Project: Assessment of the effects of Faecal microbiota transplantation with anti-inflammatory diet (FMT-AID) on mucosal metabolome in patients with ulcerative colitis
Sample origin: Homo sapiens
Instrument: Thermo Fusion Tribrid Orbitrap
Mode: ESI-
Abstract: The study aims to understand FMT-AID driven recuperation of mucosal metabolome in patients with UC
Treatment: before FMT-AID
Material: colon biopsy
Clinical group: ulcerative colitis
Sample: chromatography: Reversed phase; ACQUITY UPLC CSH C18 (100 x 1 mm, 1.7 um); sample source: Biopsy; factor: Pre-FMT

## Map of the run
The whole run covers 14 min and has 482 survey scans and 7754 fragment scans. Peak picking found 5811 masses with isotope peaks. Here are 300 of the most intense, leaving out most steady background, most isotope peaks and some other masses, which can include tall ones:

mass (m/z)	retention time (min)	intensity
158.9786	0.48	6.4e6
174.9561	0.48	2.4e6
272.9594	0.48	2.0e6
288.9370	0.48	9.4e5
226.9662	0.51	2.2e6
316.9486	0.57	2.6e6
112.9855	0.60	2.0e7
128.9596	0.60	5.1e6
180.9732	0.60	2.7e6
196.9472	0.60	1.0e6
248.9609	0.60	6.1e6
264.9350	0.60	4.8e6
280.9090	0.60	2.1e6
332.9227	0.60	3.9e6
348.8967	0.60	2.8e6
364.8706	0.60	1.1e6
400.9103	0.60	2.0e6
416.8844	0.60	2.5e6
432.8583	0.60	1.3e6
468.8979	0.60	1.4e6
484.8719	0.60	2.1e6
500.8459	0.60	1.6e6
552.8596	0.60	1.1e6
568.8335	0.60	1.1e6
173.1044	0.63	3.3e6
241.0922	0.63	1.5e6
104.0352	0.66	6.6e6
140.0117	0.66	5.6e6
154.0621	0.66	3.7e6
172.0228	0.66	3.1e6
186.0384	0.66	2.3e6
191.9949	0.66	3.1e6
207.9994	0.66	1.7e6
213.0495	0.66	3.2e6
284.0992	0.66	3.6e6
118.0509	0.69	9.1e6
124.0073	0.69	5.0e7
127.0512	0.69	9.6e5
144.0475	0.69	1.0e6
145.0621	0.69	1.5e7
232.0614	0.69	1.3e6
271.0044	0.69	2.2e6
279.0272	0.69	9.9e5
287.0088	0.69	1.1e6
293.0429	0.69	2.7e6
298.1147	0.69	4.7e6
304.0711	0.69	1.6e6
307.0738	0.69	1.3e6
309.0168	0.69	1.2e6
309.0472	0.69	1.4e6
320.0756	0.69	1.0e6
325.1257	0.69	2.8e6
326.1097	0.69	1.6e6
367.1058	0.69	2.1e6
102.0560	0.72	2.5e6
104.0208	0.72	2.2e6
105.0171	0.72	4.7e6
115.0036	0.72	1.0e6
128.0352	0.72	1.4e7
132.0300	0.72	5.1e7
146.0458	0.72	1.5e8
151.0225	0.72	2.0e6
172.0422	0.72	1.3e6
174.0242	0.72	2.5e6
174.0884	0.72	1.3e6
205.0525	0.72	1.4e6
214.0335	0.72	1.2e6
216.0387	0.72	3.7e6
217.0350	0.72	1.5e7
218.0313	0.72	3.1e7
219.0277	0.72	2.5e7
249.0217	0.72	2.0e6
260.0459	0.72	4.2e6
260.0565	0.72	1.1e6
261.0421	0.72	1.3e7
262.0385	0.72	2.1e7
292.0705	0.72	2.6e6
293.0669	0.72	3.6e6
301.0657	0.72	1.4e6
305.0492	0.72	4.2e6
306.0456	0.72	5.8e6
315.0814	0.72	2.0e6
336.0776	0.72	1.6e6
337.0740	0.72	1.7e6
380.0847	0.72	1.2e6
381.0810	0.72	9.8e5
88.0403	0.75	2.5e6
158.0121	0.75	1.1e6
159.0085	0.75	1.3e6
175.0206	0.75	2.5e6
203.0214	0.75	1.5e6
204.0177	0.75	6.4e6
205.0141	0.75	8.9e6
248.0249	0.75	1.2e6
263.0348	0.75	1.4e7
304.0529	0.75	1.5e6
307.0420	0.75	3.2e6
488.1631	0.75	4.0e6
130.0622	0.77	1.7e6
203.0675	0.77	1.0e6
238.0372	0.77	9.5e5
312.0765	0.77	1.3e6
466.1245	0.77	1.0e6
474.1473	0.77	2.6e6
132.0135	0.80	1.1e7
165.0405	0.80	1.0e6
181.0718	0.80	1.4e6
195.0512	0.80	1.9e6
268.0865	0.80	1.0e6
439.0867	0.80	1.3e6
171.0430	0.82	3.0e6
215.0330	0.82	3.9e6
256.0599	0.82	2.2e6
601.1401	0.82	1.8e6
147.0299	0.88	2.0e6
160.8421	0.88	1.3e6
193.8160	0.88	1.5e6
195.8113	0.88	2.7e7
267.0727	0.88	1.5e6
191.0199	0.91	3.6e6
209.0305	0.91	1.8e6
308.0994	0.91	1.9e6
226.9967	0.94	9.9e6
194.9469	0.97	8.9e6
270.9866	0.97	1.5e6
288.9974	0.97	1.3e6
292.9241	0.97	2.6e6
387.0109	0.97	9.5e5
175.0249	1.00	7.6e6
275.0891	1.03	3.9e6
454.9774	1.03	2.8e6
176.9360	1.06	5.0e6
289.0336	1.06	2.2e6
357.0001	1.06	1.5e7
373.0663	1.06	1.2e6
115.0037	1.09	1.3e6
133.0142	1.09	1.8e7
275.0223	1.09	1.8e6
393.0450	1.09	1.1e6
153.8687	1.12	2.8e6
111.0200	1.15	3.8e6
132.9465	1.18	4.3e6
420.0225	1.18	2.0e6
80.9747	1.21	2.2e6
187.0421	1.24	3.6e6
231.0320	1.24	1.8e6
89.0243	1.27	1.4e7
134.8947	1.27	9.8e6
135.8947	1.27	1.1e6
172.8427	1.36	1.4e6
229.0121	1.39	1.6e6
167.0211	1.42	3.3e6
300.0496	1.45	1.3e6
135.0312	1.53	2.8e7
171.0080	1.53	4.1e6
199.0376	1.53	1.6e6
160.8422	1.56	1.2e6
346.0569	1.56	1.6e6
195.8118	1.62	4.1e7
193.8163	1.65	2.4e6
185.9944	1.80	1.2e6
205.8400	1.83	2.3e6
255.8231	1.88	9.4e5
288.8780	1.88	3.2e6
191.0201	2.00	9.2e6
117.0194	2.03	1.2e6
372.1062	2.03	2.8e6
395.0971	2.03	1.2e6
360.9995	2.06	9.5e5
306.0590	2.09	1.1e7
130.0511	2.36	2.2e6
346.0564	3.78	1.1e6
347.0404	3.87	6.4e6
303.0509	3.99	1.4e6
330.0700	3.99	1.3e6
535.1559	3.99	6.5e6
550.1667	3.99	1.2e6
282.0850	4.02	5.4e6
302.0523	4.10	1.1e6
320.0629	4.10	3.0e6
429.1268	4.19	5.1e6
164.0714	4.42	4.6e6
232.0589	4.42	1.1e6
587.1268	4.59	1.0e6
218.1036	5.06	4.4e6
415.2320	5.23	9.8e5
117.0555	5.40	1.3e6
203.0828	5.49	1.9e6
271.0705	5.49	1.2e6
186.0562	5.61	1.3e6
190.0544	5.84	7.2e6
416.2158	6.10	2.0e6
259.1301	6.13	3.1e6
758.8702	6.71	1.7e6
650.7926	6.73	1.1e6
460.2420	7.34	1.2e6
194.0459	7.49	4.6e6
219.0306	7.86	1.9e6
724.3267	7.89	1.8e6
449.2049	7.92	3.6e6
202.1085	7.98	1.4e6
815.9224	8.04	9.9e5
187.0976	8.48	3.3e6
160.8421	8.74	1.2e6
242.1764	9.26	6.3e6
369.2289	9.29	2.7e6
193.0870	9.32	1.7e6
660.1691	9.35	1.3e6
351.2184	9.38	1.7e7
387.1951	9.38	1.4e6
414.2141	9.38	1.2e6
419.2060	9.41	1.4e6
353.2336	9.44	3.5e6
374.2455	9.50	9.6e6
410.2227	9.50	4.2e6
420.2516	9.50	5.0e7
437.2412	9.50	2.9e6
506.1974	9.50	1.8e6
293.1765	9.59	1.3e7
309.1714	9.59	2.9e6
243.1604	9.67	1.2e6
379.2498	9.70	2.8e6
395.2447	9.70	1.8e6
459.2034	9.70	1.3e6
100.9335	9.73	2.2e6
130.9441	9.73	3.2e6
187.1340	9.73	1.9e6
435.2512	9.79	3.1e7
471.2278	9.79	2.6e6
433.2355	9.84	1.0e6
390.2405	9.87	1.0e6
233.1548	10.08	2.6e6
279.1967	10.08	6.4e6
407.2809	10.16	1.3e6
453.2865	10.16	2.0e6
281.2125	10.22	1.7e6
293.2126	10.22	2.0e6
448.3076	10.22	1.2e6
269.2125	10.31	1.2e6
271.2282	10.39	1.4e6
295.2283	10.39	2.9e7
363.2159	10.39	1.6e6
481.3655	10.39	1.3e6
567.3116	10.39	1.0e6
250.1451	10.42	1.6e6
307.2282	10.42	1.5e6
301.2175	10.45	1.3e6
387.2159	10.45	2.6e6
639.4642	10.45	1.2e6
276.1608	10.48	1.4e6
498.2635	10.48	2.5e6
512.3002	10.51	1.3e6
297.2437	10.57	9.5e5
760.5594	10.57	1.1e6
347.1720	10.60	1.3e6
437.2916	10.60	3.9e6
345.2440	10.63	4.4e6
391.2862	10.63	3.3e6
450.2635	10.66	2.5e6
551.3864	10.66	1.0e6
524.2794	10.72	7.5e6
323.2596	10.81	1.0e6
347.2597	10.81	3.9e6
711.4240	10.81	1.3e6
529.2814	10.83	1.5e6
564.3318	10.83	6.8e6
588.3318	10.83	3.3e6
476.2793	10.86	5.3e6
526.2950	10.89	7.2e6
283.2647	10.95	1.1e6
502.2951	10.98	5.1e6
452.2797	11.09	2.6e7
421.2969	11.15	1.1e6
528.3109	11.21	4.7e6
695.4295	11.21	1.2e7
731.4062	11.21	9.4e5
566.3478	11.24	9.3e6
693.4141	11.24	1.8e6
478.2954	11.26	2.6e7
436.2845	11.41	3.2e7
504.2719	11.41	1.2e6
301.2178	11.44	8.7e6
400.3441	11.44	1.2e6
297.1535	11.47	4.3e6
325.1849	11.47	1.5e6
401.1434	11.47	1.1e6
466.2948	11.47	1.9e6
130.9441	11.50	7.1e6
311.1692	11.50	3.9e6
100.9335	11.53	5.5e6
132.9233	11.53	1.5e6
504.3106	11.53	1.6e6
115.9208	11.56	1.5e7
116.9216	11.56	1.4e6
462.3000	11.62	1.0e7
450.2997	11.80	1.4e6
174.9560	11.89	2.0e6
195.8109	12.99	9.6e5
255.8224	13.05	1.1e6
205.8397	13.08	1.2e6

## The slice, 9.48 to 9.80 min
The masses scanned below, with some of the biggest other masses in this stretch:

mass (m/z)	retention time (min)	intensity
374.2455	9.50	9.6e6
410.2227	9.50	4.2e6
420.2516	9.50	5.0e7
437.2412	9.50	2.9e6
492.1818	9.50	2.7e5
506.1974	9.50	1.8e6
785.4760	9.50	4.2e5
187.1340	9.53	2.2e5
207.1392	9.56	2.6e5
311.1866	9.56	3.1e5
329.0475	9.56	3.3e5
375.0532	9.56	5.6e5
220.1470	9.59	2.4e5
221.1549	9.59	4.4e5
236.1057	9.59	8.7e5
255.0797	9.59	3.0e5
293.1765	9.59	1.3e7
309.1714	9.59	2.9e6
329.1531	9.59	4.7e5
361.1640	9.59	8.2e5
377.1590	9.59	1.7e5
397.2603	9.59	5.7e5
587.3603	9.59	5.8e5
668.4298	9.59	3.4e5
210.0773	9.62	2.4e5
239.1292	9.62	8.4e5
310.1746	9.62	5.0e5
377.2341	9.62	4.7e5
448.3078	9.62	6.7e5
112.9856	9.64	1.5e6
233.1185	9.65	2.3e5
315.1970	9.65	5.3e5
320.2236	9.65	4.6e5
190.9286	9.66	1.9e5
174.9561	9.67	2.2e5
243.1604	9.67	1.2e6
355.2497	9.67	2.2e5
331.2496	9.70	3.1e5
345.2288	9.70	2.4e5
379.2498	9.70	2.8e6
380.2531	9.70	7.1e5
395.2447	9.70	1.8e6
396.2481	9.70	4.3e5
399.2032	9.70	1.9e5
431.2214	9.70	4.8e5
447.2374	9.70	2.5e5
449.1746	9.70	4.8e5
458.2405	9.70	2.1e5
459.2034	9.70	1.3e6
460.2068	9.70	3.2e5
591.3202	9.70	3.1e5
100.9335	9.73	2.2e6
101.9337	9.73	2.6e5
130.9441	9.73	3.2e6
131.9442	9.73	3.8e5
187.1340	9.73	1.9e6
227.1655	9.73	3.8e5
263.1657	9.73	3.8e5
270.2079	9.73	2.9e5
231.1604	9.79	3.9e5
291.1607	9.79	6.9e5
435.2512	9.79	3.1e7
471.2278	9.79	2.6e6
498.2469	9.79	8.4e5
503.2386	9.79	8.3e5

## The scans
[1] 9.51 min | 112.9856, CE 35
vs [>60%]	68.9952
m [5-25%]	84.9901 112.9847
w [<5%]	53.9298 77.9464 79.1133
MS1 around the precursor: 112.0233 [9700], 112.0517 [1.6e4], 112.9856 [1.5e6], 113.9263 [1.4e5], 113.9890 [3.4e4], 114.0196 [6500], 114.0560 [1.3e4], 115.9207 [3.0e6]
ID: The ion is C2F3O2-. (p = 0.93).
Peaks:
m/z 112.9847 C2F3O2- (precursor)
m/z 84.9901 CF3O- loss of CO
m/z 68.9952 CF3- loss of CO2

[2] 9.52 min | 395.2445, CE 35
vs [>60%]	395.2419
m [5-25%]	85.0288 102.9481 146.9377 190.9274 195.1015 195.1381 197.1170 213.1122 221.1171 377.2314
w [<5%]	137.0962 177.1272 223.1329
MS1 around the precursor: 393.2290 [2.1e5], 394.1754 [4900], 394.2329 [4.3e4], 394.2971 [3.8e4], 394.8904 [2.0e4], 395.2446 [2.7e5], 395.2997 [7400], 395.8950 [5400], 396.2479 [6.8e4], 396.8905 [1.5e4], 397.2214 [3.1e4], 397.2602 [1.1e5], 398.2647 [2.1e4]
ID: Likely formula C22H36O6 ([M-H]-, ion C22H35O6-). (p = 0.99).
Peaks:
m/z 395.2419 C22H35O6- (precursor)
m/z 377.2314 C22H33O5- loss of H2O
m/z 223.1329 C13H19O3-
m/z 221.1171 C13H17O3-
m/z 213.1122 C11H17O4-
m/z 197.1170 C11H17O3-
m/z 195.1381 C12H19O2-
m/z 195.1015 C11H15O3-
m/z 177.1272 C12H17O-
m/z 137.0962 C9H13O-
m/z 85.0288 C4H5O2-
Ranked candidates for C22H36O6 [M-H]-:
CCC=CCC(O)C=CC1OC(C(O)CC=CCCCCCC(=O)O)CC1O (in silico): 13%
something else: 87%

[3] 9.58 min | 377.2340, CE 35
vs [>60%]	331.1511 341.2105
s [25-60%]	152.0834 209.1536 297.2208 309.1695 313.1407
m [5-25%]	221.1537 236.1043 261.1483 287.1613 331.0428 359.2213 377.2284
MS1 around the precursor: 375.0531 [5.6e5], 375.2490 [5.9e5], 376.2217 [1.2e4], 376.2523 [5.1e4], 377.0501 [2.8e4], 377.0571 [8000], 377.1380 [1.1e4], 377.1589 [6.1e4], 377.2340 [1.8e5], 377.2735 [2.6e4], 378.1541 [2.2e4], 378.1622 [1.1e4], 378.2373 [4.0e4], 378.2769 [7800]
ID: Likely formula C22H34O5 ([M-H]-, ion C22H33O5-). (p = 0.94). Class: Fatty Acyls.
Peaks:
m/z 377.2284 C22H33O5- (precursor)
m/z 359.2213 C22H31O4- loss of H2O
m/z 341.2105 C22H29O3- loss of 2 H2O
m/z 309.1695 C17H25O5- loss of C5H8
m/z 297.2208 C21H29O- loss of CH4O4
m/z 261.1483 C16H21O3-
m/z 236.1043 C13H16O4-•
m/z 221.1537 C14H21O2-
m/z 209.1536 C13H21O2-
m/z 152.0834 C9H12O2-•
Ranked candidates for C22H34O5 [M-H]-:
CCCCCC(O)C=CC1C(=O)CC(O)C1CC=CCC=CCCC(=O)O (in silico): 5%
8-iso-16-cyclohexyl-tetranor Prostaglandin E2, O=C(O)CCCC=CCC1C(=O)CC(O)C1C=CC(O)CC1CCCCC1: 3%
CCCCCC(O)C=CC1C(CC#CCCCC(=O)O)C(=O)C(C)(C)C1O: 3%
CCCCCC(O)C=CC12CC3OC(CC3O1)C2CC=CCCCC(=O)O: 3%
something else: 86%

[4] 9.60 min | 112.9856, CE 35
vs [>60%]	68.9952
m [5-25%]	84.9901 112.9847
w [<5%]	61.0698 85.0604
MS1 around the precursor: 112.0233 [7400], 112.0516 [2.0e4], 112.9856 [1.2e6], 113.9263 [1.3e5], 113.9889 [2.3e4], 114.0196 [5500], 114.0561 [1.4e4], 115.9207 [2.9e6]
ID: The ion is C2F3O2-. (p = 0.96).
Peaks:
m/z 112.9847 C2F3O2- (precursor)
m/z 84.9901 CF3O- loss of CO
m/z 68.9952 CF3- loss of CO2

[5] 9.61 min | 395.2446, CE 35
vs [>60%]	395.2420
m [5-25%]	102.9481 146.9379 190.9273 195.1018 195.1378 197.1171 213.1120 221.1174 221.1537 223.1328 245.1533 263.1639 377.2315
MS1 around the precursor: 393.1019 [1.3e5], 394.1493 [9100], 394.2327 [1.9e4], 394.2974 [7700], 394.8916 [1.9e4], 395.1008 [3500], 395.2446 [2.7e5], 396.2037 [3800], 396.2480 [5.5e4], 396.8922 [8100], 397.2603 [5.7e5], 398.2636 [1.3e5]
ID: The ion is C22H35O6-. (p = 0.98).
Peaks:
m/z 395.2420 C22H35O6- (precursor)
m/z 377.2315 C22H33O5- loss of H2O
m/z 263.1639 C16H23O3-
m/z 245.1533 C16H21O2-
m/z 223.1328 C13H19O3-
m/z 221.1537 C14H21O2-
m/z 221.1174 C13H17O3-
m/z 213.1120 C11H17O4-
m/z 197.1171 C11H17O3-
m/z 195.1378 C12H19O2-
m/z 195.1018 C11H15O3-

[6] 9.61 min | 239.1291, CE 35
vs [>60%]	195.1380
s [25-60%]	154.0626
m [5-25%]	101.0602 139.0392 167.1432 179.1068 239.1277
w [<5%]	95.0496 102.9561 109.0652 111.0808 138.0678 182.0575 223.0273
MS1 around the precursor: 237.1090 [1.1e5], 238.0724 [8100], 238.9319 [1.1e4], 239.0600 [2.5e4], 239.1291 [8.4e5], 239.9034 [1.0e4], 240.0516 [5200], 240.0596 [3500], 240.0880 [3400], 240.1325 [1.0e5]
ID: Likely formula C13H20O4 ([M-H]-, ion C13H19O4-). (p = 0.99).
Peaks:
m/z 239.1277 C13H19O4- (precursor)
m/z 195.1380 C12H19O2- loss of CO2
m/z 179.1068 C11H15O2- loss of C2H4O2
m/z 167.1432 C11H19O- loss of C2O3
m/z 154.0626 C8H10O3-•
m/z 139.0392 C7H7O3-
m/z 111.0808 C7H11O-
m/z 109.0652 C7H9O-
m/z 101.0602 C5H9O2-
Ranked candidates for C13H20O4 [M-H]-:
CC(C)CC(=O)C1=C(O)C(CC(C)C)OC1=O: 7%
CC(C)(C)C(=O)C1(O)OC(=O)C=C1C(C)(C)C (in silico): 7%
something else: 86%

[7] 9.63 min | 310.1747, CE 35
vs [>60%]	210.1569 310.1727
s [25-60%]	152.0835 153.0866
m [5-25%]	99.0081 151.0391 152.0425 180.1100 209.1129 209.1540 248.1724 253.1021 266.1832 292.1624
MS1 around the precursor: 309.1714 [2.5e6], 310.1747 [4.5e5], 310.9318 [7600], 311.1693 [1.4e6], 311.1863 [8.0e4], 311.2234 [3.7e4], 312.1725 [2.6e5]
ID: The ion is C17H25O5-. The selected precursor is its M+1 isotope peak.

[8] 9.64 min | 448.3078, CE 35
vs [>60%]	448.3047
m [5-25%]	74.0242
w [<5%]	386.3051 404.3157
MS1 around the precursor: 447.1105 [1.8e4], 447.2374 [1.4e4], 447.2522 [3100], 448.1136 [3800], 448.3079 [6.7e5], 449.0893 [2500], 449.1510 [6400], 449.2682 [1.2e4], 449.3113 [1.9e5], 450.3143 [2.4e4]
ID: Glycoursodeoxycholic acid, CC(CCC(=O)NCC(=O)O)C1CCC2C3C(O)CC4CC(O)CCC4(C)C3CCC12C or a close isomer (C26H43NO5, [M-H]-). (p = 0.95). Class: Steroids and steroid derivatives.
Peaks:
m/z 448.3047 C26H42NO5- (precursor)
m/z 386.3051 C25H40NO2- loss of CH2O3
m/z 74.0242 C2H4NO2-

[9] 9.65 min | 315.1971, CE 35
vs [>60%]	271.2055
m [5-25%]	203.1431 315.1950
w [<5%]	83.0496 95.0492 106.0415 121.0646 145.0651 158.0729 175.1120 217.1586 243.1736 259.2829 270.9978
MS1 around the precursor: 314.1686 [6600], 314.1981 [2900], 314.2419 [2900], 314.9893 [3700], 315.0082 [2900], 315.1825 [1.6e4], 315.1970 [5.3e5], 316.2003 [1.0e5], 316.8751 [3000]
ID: The ion is C20H27O3-. (p = 1.00). Class: Fatty Acyls.
Peaks:
m/z 315.1950 C20H27O3- (precursor)
m/z 271.2055 C19H27O- loss of CO2
m/z 217.1586 C15H21O- loss of C5H6O2
m/z 203.1431 C14H19O-

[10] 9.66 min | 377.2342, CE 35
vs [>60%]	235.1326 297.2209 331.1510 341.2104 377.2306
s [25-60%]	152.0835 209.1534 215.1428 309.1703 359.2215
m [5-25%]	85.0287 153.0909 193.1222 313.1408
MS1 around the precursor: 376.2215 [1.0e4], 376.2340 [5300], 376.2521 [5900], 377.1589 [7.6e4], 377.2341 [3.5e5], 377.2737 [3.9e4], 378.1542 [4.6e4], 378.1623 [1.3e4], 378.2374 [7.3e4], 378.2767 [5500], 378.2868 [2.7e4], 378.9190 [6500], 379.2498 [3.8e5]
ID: The ion is C22H33O5-. (p = 1.00). Class: Fatty Acyls.
Peaks:
m/z 377.2306 C22H33O5- (precursor)
m/z 359.2215 C22H31O4- loss of H2O
m/z 341.2104 C22H29O3- loss of 2 H2O
m/z 297.2209 C21H29O- loss of CH4O4
m/z 235.1326 C14H19O3-
m/z 215.1428 C15H19O-
m/z 209.1534 C13H21O2-
m/z 193.1222 C12H17O2-
m/z 153.0909 C9H13O2-
m/z 152.0835 C9H12O2-•
m/z 85.0287 C4H5O2-

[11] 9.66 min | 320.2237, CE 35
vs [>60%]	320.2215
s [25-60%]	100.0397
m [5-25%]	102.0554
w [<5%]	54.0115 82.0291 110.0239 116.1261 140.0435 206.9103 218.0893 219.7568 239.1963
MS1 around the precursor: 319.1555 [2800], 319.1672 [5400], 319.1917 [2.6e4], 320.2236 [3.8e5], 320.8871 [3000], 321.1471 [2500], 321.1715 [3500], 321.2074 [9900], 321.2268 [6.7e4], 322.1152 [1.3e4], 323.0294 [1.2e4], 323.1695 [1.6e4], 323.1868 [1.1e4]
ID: Likely formula C19H31NO3 ([M-H]-, ion C19H30NO3-). (p = 0.99). Class: Benzene and substituted derivatives.
Peaks:
m/z 320.2215 C19H30NO3- (precursor)
m/z 110.0239 C5H4NO2-
m/z 102.0554 C4H8NO2-
m/z 100.0397 C4H6NO2-
Ranked candidates for C19H31NO3 [M-H]-:
CC(C)(C)c1cc(CCC(=O)NCCO)cc(C(C)(C)C)c1O: 49%
something else: 51%

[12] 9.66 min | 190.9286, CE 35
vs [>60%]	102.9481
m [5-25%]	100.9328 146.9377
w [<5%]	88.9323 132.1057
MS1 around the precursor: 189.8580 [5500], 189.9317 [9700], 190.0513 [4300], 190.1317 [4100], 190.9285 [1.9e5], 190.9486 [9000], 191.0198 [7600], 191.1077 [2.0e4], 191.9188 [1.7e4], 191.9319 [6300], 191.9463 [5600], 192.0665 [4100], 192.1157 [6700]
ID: Reads as inorganic or metal-containing ion. (p = 0.80)

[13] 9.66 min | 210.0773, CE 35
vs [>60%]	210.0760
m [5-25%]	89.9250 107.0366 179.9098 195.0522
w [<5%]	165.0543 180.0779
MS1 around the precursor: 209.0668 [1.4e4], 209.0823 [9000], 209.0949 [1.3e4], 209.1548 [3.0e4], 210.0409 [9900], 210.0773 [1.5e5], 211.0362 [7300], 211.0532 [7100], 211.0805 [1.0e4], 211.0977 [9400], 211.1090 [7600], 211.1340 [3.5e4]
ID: Best ion formula, uncertain: C10H12NO4-.

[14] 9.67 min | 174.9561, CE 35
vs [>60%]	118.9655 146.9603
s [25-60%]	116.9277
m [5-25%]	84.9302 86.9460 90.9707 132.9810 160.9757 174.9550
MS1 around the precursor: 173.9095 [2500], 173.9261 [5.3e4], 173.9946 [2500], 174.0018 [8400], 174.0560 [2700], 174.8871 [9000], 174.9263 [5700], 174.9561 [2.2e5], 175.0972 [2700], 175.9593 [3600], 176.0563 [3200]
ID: Probably not a sample metabolite as such: calcium adduct ion, CaC3H3O6-. (p = 0.89)

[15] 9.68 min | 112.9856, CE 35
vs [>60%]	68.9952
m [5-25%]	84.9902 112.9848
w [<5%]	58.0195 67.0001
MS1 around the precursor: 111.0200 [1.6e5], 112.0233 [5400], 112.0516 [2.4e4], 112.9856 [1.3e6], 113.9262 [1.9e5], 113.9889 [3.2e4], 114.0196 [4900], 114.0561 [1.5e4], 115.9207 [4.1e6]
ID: The ion is C2F3O2-. (p = 0.95). Class: Carboxylic acids and derivatives.
Peaks:
m/z 112.9848 C2F3O2- (precursor)
m/z 84.9902 CF3O- loss of CO
m/z 68.9952 CF3- loss of CO2

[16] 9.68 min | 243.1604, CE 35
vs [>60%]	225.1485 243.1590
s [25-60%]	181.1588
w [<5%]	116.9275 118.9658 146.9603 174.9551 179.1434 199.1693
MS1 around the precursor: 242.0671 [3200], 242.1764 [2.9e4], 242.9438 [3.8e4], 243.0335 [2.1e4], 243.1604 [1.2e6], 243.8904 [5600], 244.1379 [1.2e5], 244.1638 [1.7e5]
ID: [M-H]-, C13H24O4, O=C(O)CCCCCCCCCCCC(=O)O, Brassylic acid [level 2] In shorthand, FA 13:1;O2. Branching and double-bond position are not determined by this spectrum. Compound class: Lipids and lipid-like molecules / Fatty Acyls.
Peaks:
m/z 243.1590 C13H23O4- (precursor)
m/z 225.1485 C13H21O3- loss of H2O
m/z 199.1693 C12H23O2- loss of CO2
m/z 181.1588 C12H21O- loss of CH2O3

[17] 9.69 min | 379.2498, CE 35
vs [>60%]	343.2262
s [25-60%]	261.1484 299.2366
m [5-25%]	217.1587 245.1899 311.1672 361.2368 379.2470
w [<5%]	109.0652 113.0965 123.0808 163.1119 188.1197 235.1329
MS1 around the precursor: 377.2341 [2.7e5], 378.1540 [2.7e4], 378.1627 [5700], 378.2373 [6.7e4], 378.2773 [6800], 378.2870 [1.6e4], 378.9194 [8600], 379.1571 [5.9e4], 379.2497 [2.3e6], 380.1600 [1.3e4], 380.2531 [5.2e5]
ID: 1a,1b-dihomo-PGE2 (LMFA03010155), C22H36O5, [M-H]-, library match (level 2). SMILES CCCCCC(O)C=CC1C(O)CC(=O)C1CC=CCCCCCC(=O)O.
Peaks:
m/z 379.2470 C22H35O5- (precursor)
m/z 361.2368 C22H33O4- loss of H2O
m/z 343.2262 C22H31O3- loss of 2 H2O
m/z 299.2366 C21H31O- loss of CH4O4
m/z 261.1484 C16H21O3-
m/z 245.1899 C17H25O-
m/z 235.1329 C14H19O3-
m/z 217.1587 C15H21O-
m/z 163.1119 C11H15O-
m/z 123.0808 C8H11O-
m/z 113.0965 C7H13O-
m/z 109.0652 C7H9O-

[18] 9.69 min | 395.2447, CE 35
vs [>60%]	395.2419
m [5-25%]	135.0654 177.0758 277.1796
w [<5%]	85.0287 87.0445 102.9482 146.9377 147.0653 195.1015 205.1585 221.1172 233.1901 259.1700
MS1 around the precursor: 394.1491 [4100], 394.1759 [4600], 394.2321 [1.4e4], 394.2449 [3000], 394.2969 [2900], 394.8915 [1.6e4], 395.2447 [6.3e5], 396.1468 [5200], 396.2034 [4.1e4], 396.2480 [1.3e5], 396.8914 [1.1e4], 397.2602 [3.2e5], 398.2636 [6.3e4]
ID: The ion is C22H35O6-. (p = 1.00).
Peaks:
m/z 395.2419 C22H35O6- (precursor)
m/z 277.1796 C17H25O3-
m/z 259.1700 C17H23O2-
m/z 233.1901 C16H25O-
m/z 221.1172 C13H17O3-
m/z 205.1585 C14H21O-
m/z 195.1015 C11H15O3-
m/z 177.0758 C7H13O5-
m/z 147.0653 C6H11O4-
m/z 135.0654 C5H11O4-
m/z 87.0445 C4H7O2-

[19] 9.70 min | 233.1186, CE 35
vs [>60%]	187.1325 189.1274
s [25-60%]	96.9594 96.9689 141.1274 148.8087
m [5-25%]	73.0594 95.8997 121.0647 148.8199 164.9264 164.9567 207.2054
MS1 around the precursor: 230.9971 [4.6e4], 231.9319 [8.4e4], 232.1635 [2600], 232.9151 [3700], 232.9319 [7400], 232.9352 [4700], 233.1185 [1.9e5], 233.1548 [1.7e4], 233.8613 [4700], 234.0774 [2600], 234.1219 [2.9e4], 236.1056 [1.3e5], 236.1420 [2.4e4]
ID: The ion is C14H17O3-.

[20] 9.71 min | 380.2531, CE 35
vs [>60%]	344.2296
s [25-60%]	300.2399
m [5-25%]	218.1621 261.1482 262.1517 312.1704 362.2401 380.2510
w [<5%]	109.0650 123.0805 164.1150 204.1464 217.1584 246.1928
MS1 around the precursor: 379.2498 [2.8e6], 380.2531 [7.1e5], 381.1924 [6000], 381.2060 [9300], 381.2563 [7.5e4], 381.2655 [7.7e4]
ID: The ion is C22H35O5-. The selected precursor is its M+1 isotope peak.

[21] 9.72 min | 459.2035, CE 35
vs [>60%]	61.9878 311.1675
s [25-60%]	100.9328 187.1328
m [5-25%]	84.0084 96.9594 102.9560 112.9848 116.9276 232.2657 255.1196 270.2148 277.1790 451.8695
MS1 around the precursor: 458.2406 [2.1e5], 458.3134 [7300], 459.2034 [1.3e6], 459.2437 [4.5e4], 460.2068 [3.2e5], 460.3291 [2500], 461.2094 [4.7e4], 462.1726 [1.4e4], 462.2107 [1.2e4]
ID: Best ion formula, uncertain: C25H31O8-. A better scan would help confirm this. Some main peaks are unassigned, so the spectrum may be mixed.

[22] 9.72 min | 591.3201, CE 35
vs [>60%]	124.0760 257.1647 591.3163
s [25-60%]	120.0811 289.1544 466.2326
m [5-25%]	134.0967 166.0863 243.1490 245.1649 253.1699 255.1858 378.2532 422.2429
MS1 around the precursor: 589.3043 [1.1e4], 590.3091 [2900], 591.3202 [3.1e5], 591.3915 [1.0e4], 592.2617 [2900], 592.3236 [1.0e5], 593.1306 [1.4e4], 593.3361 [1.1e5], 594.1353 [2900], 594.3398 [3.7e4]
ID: Likely formula C33H44N4O6 ([M-H]-, ion C33H43N4O6-). (p = 0.98). Class: Tetrapyrroles and derivatives.
Peaks:
m/z 591.3163 C33H43N4O6- (precursor)
m/z 466.2326 C26H32N3O5-
m/z 422.2429 C25H32N3O3-
m/z 378.2532 C24H32N3O-
m/z 289.1544 C16H21N2O3-
m/z 257.1647 C16H21N2O-
m/z 255.1858 C17H23N2-
m/z 253.1699 C17H21N2-
m/z 245.1649 C15H21N2O-
m/z 243.1490 C15H19N2O-
m/z 166.0863 C9H12NO2-
m/z 134.0967 C9H12N-
m/z 124.0760 C7H10NO-
m/z 120.0811 C8H10N-
Ranked candidates for C33H44N4O6 [M-H]-:
Urobilinogen, CCC1=C(C)C(Cc2[nH]c(Cc3[nH]c(CC4NC(=O)C(C)=C4CC)c(C)c3CCC(=O)O)c(CCC(=O)O)c2C)NC1=O: 43%
CCC1=C(C)C(Cc2[nH]c(Cc3[nH]c(CC4NC(=O)C(CC)=C4C)c(C)c3CCC(=O)O)c(CCC(=O)O)c2C)NC1=O: 6%
something else: 51%

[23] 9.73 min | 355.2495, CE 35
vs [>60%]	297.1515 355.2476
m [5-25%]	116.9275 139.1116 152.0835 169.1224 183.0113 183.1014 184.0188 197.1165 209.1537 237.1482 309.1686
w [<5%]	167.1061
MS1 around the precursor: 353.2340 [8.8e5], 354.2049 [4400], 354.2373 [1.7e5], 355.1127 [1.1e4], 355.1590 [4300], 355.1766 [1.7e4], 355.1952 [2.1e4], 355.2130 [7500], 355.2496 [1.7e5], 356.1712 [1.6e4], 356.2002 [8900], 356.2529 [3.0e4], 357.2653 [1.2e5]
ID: Best ion formula, uncertain: C20H35O5-.

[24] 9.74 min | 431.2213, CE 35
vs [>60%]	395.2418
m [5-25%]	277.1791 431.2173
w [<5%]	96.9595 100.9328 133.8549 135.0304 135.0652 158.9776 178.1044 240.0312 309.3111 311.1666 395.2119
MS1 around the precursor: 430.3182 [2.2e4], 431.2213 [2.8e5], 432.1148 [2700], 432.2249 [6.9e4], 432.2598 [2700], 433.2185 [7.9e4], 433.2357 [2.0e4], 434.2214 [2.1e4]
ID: This mass peaks at the same time as that of scan 2, and the two masses fit one molecule, C22H36O6, as [M-H]- there and [M+Cl]- here. The ion is then C22H36ClO6-.
Peaks:
m/z 431.2173 C22H36ClO6- (precursor)
m/z 395.2418 C22H35O6- loss of HCl
m/z 277.1791 C17H25O3-

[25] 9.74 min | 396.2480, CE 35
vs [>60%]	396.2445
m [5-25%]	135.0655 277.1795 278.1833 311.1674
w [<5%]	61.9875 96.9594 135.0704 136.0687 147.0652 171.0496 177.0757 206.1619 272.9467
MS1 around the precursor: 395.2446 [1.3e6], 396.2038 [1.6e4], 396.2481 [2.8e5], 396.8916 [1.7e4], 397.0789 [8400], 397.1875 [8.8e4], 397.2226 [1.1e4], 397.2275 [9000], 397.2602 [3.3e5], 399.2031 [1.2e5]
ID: The ion is C22H35O6-. The selected precursor is its M+1 isotope peak.

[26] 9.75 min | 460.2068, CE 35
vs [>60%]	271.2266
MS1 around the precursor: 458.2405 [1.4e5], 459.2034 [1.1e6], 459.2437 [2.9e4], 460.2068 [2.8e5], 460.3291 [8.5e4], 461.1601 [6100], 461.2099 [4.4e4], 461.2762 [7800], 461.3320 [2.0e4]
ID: Best ion formula, uncertain: C25H31O8-. The selected precursor is its M+1 isotope peak.

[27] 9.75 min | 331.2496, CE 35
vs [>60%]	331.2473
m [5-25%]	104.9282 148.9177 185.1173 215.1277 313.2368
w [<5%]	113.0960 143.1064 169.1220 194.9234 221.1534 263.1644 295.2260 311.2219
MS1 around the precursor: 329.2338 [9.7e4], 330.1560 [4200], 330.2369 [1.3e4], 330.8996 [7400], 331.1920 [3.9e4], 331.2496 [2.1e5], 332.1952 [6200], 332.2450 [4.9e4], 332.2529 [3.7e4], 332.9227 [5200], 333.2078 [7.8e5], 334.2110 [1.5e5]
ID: Likely formula C18H36O5 ([M-H]-, ion C18H35O5-).

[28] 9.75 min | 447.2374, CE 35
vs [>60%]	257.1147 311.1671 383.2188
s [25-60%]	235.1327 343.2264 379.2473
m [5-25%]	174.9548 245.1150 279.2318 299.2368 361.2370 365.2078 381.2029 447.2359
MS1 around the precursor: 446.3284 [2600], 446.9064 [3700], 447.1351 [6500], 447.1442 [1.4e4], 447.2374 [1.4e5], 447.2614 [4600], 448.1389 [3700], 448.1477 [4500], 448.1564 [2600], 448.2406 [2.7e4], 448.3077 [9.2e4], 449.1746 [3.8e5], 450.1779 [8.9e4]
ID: Elutes with scan 17, and the two masses fit one molecule, C22H36O5, as [M-H]- there and [M-H+HCOONa]- here. The ion is then C23H36NaO7-.
Peaks:
m/z 447.2359 C23H36NaO7- (precursor)
m/z 383.2188 C22H32NaO4- loss of CH2O2 + H2O
m/z 379.2473 C22H35O5- loss of CHNaO2
m/z 361.2370 C22H33O4- loss of CH3NaO3
m/z 343.2264 C22H31O3-
m/z 299.2368 C21H31O-
m/z 279.2318 C18H31O2-
m/z 257.1147 C14H18NaO3-
m/z 245.1150 C13H18NaO3-
m/z 235.1327 C14H19O3-

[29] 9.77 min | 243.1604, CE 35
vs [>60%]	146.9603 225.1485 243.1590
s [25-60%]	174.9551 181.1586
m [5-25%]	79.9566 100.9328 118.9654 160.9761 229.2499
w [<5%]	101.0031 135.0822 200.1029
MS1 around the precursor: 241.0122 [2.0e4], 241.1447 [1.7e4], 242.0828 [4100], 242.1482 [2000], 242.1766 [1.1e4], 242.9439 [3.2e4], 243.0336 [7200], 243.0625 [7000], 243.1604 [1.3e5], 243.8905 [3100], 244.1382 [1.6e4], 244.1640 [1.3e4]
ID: Likely Brassylic acid, O=C(O)CCCCCCCCCCCC(=O)O or a close isomer (C13H24O4, [M-H]-).

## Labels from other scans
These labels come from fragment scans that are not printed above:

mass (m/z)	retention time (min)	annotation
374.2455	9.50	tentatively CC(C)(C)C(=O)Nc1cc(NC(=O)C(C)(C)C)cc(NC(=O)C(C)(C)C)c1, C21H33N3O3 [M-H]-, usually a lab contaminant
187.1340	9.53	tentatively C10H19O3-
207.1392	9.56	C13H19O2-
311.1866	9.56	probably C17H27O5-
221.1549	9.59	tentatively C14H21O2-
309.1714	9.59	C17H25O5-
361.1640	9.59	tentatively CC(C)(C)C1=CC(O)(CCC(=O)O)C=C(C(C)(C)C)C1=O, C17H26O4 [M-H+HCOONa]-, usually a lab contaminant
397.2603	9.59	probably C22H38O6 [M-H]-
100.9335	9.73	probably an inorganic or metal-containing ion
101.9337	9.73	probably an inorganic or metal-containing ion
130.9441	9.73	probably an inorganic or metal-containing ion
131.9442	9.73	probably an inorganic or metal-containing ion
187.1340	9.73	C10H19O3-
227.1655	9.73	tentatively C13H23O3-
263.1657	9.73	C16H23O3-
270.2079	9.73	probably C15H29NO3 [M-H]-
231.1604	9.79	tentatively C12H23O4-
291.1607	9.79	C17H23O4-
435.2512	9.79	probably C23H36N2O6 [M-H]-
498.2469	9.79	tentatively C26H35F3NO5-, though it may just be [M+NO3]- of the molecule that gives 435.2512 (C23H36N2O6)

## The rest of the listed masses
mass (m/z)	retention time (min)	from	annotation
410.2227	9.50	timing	probably [M+Cl]- of the molecule that gives 374.2455 (C21H33N3O3), usually a lab contaminant
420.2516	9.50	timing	probably [M+HCOO]- of the molecule that gives 374.2455 (C21H33N3O3), usually a lab contaminant
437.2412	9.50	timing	probably [M+NO3]- of the molecule that gives 374.2455 (C21H33N3O3), usually a lab contaminant
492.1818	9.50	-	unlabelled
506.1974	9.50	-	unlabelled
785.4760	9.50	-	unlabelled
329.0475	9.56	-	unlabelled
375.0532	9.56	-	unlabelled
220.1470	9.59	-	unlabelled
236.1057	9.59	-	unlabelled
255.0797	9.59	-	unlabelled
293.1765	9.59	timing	probably [M-H]- of the molecule that gives 361.1640 (tentatively CC(C)(C)C1=CC(O)(CCC(=O)O)C=C(C(C)(C)C)C1=O), usually a lab contaminant
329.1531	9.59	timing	probably [M+Cl]- of the molecule that gives 361.1640 (tentatively CC(C)(C)C1=CC(O)(CCC(=O)O)C=C(C(C)(C)C)C1=O), usually a lab contaminant
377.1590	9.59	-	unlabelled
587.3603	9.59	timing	probably [2M-H]- of the molecule that gives 361.1640 (tentatively CC(C)(C)C1=CC(O)(CCC(=O)O)C=C(C(C)(C)C)C1=O), usually a lab contaminant
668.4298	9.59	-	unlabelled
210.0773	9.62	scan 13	tentatively C10H12NO4-
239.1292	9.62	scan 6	probably C13H20O4 [M-H]-
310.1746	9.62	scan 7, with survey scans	probably an isotope peak of 309.1714
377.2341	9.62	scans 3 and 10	probably C22H34O5 [M-H]-
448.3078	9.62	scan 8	Glycoursodeoxycholic acid or an isomer, C26H43NO5 [M-H]-
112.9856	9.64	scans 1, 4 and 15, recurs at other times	C2F3O2- (perhaps background, or a peak's tail)
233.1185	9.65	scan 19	probably C14H17O3-
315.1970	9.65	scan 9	C20H27O3-
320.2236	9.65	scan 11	probably C19H31NO3 [M-H]-
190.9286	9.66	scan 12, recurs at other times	probably an inorganic or metal-containing ion (perhaps background, or a peak's tail)
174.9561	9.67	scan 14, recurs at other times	probably a calcium adduct ion (perhaps background, or a peak's tail)
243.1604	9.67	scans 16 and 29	putatively Brassylic acid or an isomer, C13H24O4 [M-H]-, usually a lab contaminant
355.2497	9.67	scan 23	tentatively C20H35O5-
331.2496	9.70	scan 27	probably C18H36O5 [M-H]-
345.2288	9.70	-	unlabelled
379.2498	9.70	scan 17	putatively 1a,1b-dihomo-PGE2 (LMFA03010155), C22H36O5 [M-H]-
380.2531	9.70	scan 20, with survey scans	probably an isotope peak of 379.2498
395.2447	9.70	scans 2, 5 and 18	probably C22H36O6 [M-H]-
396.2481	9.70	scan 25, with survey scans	probably an isotope peak of 395.2447
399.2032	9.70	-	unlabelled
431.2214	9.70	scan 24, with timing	probably [M+Cl]- of the molecule that gives 395.2447 (C22H36O6)
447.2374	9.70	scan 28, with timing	probably [M-H+HCOONa]- of the molecule that gives 379.2498 (putatively 1a,1b-dihomo-PGE2 (LMFA03010155))
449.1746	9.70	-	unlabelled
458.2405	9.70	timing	probably [M+NO3]- of the molecule that gives 395.2447 (C22H36O6)
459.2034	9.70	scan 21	tentatively C25H31O8- (the spectrum may be mixed)
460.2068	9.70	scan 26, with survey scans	probably an isotope peak of 459.2034
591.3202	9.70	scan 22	probably C33H44N4O6 [M-H]-
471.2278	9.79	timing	probably [M+Cl]- of the molecule that gives 435.2512 (C23H36N2O6)
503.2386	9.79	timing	probably [M-H+HCOONa]- of the molecule that gives 435.2512 (C23H36N2O6)

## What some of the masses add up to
- At 9.50 min, 4 masses probably come from one molecule, tentatively CC(C)(C)C(=O)Nc1cc(NC(=O)C(C)(C)C)cc(NC(=O)C(C)(C)C)c1 (C21H33N3O3), usually a lab contaminant: 374.2455 [M-H]-, 420.2516 [M+HCOO]-, 410.2227 [M+Cl]- and 437.2412 [M+NO3]-.
- At 9.59 min, 4 masses probably come from one molecule, tentatively CC(C)(C)C1=CC(O)(CCC(=O)O)C=C(C(C)(C)C)C1=O (C17H26O4), usually a lab contaminant: 361.1640 [M-H+HCOONa]-, 293.1765 [M-H]-, 329.1531 [M+Cl]- and 587.3603 [2M-H]-.
- At 9.70 min, 2 masses probably come from one molecule, putatively 1a,1b-dihomo-PGE2 (LMFA03010155) (C22H36O5): 379.2498 [M-H]- and 447.2374 [M-H+HCOONa]-.
- At 9.70 min, 3 masses probably come from one molecule, C22H36O6: 395.2447 [M-H]-, 431.2214 [M+Cl]- and 458.2405 [M+NO3]-.
- At 9.79 min, 3 masses probably come from one molecule, C23H36N2O6: 435.2512 [M-H]-, 471.2278 [M+Cl]- and 503.2386 [M-H+HCOONa]-.